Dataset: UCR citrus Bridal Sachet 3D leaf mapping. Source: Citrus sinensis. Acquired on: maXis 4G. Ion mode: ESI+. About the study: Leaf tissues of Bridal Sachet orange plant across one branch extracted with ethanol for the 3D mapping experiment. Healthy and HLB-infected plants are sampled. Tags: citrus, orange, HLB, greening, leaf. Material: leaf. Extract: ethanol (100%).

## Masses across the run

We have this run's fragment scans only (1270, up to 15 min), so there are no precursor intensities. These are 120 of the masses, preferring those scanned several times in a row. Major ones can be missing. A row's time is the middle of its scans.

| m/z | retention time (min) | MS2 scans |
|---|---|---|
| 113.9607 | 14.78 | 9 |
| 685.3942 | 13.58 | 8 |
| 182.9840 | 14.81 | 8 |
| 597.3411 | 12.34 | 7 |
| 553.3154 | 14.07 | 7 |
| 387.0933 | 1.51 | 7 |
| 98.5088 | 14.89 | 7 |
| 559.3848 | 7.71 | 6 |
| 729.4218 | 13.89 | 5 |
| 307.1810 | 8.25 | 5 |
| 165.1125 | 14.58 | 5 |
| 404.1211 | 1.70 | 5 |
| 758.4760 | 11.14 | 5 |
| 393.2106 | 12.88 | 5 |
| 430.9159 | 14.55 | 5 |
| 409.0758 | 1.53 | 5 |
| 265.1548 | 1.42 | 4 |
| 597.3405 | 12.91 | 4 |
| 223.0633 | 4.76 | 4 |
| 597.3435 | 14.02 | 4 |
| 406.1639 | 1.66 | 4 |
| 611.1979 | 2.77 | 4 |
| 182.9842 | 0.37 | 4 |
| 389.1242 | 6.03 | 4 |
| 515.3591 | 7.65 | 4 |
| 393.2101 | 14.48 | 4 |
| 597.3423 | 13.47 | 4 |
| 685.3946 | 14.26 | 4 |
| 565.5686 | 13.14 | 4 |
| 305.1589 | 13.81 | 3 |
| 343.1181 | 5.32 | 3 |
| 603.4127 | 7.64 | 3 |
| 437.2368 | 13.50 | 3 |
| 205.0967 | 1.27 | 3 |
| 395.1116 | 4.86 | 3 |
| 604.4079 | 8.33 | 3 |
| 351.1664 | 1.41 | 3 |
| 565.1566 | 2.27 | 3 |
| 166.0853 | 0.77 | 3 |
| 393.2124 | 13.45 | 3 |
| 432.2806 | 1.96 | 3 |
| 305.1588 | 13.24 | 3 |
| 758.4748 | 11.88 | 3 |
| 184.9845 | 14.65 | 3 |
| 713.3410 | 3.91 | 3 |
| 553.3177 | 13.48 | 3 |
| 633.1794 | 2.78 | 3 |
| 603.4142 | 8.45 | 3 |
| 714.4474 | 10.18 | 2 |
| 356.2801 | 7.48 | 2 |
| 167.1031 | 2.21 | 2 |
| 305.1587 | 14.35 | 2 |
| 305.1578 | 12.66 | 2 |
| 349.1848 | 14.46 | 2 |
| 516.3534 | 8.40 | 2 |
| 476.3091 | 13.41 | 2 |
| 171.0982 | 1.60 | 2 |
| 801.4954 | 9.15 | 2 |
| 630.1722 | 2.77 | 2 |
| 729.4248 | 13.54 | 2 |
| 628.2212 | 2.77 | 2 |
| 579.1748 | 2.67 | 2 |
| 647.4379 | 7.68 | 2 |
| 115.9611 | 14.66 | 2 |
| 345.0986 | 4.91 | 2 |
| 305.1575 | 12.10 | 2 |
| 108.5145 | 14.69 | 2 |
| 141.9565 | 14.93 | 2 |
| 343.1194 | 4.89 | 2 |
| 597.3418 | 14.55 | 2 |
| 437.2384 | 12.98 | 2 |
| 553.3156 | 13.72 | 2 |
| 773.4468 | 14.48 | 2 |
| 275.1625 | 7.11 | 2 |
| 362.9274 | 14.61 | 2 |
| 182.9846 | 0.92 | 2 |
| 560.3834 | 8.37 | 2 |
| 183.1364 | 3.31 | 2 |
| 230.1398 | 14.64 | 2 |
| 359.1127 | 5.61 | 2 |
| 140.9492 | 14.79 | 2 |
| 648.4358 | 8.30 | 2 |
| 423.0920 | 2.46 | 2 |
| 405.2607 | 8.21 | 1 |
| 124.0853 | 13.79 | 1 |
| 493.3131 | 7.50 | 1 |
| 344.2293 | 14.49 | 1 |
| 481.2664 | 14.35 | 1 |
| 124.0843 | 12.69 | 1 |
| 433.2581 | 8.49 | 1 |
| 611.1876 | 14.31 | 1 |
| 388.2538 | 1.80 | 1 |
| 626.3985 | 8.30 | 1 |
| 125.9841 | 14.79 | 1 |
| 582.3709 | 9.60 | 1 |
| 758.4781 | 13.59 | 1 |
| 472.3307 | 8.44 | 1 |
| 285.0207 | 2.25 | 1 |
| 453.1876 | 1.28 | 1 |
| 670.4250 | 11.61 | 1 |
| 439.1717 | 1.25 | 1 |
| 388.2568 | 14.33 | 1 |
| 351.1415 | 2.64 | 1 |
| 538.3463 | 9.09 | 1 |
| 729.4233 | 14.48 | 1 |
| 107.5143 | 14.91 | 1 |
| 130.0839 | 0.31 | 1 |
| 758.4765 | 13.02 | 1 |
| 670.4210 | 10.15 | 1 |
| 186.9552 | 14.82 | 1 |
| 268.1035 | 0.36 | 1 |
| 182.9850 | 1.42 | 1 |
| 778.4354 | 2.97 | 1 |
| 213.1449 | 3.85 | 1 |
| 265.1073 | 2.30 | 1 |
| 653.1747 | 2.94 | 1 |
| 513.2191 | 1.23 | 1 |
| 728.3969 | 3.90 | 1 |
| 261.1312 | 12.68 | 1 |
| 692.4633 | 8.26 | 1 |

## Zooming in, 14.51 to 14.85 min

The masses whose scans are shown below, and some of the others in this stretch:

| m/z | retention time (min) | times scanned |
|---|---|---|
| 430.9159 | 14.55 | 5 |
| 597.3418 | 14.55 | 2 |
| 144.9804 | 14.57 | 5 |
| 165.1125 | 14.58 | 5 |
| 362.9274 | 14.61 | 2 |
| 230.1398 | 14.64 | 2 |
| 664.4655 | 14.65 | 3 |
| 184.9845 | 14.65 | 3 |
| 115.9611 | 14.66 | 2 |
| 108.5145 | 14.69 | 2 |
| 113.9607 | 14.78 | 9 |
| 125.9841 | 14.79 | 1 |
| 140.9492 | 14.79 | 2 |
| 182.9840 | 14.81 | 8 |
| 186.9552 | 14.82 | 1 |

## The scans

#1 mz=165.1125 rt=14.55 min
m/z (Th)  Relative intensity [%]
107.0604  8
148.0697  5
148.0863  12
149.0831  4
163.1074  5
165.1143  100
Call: C8H13N4+; most likely C8H12N4 as [M+H]+. No structure assigned.
Structure candidates for C8H12N4 [M+H]+, most likely first:
  N'-(4-hydrazinylphenyl)ethanimidamide, CC(N)=Nc1ccc(NN)cc1 26%
  3-ethanimidoyl-5-methylpyridine-2,6-diamine, CC(=N)c1cc(C)c(N)nc1N 5%
  not listed 69%
Assigned peaks:
  149.0831 C7H9N4+ loss of CH4
  148.0863 C8H10N3+ loss of NH3
  107.0604 C6H7N2+ loss of C2H6N2

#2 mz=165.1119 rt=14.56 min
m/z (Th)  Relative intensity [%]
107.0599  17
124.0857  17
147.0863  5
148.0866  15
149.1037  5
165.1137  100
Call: Best ion formula, uncertain: C8H13N4+. This scan alone may not settle the call.
Assigned peaks:
  165.1137 C8H13N4+ (precursor)
  148.0866 C8H10N3+ loss of NH3
  124.0857 C6H10N3+ loss of C2H3N
  107.0599 C6H7N2+ loss of C2H6N2

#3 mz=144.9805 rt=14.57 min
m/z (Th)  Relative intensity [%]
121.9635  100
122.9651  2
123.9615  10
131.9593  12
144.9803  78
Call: Reads as inorganic or metal-containing ion. This scan alone may not settle the call.

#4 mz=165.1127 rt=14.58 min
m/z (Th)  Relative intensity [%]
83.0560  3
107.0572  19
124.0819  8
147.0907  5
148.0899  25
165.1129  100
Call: The ion is C8H13N4+. This scan alone may not settle the call.

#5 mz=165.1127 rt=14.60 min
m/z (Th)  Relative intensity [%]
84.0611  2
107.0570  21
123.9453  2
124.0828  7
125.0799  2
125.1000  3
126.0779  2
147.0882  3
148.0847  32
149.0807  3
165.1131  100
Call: The ion is C8H13N4+. This scan alone may not settle the call.

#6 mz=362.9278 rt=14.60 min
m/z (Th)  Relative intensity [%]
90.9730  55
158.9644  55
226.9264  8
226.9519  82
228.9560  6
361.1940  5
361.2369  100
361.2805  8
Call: Reads as salt cluster ion.

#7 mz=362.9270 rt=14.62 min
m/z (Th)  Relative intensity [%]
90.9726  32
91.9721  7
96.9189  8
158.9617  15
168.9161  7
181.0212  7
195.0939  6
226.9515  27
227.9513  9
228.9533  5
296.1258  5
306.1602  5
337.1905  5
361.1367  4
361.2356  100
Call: Reads as salt cluster ion. This scan alone may not settle the call.

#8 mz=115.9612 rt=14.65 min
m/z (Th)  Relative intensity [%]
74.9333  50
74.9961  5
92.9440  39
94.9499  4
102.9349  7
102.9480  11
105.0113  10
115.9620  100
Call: Reads as inorganic or metal-containing ion. This scan alone may not settle the call.

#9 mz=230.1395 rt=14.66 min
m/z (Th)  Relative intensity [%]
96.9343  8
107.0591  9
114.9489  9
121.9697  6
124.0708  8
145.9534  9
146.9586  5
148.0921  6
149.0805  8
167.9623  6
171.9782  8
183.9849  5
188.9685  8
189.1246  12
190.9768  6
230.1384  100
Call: The ion is C12H16N5+. This scan alone may not settle the call.

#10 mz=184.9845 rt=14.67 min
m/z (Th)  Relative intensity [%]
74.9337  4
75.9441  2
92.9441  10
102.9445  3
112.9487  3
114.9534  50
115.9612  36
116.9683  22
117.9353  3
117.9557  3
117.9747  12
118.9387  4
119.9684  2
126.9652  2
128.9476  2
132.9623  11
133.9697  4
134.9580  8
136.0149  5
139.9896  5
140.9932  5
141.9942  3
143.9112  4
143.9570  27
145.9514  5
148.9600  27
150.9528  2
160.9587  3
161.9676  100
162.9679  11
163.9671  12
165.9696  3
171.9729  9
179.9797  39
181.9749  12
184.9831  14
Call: Reads as inorganic or metal-containing ion.

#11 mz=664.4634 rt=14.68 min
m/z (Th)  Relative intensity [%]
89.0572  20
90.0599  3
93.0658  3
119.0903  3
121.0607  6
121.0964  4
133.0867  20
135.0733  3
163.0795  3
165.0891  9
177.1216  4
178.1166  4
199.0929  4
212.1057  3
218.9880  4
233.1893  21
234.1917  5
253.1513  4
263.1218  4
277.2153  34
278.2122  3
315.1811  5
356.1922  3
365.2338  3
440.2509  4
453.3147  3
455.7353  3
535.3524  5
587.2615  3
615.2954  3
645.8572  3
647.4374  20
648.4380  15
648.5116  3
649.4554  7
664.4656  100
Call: Tentatively Oxtoxynol-10, CC(C)(C)CC(C)(C)c1ccc(OCCOCCOCCOCCOCCOCCOCCOCCOCCOCCO)cc1 (C34H62O11, [M+NH4]+). Class: Benzene and substituted derivatives. This scan alone may not settle the call.
Structure candidates for C34H62O11 [M+NH4]+, most likely first:
  Oxtoxynol-10, CC(C)(C)CC(C)(C)c1ccc(OCCOCCOCCOCCOCCOCCOCCOCCOCCOCCO)cc1 55%
  CCCCCCCCc1ccc(OCCOCCOCCOCCOCCOCCOCCOCCOCCOCCO)cc1 9%
  CCCCCC(C)(C)c1ccc(OCCOCCOCCOCCOCCOCCOCCOCCOCCOCCO)cc1 4%
  not listed 32%
Assigned peaks:
  664.4656 C34H66NO11+ (precursor)
  647.4374 C34H63O11+ loss of NH3
  440.2509 C19H38NO10+
  356.1922 C14H30NO9+
  315.1811 C16H27O6+
  278.2122 C17H28NO2+
  277.2153 C18H29O2+
  212.1057 C14H14NO+
  165.0891 C10H13O2+

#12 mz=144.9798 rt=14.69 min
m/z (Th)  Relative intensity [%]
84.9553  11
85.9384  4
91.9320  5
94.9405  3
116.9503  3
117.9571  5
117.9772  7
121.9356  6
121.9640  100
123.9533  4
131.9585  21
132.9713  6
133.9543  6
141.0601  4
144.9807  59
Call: Reads as inorganic or metal-containing ion.

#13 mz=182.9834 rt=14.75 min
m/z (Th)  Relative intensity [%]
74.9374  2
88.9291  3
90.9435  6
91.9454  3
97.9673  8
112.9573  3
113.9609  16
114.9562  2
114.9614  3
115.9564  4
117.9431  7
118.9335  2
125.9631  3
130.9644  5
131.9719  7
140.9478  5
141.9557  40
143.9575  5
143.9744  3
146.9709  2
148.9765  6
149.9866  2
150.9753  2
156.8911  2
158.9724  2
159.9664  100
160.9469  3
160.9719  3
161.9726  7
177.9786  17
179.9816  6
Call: Reads as inorganic or metal-containing ion.

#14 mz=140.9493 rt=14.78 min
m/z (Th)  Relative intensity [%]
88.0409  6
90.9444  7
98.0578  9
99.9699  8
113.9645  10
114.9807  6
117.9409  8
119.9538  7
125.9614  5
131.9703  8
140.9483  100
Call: Reads as inorganic or metal-containing ion. This scan alone may not settle the call.

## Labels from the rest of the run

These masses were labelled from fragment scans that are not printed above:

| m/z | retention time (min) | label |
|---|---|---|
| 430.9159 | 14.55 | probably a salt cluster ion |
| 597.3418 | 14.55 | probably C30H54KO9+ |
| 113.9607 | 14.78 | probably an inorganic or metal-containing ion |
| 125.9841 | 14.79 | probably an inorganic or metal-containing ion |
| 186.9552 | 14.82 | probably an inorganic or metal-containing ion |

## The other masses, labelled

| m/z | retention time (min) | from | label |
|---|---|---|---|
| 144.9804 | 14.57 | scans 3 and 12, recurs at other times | probably an inorganic or metal-containing ion (perhaps background, or a peak's tail) |
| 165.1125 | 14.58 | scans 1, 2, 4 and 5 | probably C8H12N4 [M+H]+ |
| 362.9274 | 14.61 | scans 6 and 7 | probably a salt cluster ion |
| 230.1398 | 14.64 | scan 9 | probably C12H16N5+ |
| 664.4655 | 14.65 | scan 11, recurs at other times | tentatively Oxtoxynol-10, C34H62O11 [M+NH4]+, usually a lab contaminant (perhaps background, or a peak's tail) |
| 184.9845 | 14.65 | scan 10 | probably an inorganic or metal-containing ion |
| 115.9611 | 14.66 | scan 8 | probably an inorganic or metal-containing ion |
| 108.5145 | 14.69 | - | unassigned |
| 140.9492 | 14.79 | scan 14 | probably an inorganic or metal-containing ion |
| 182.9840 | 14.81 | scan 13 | probably an inorganic or metal-containing ion |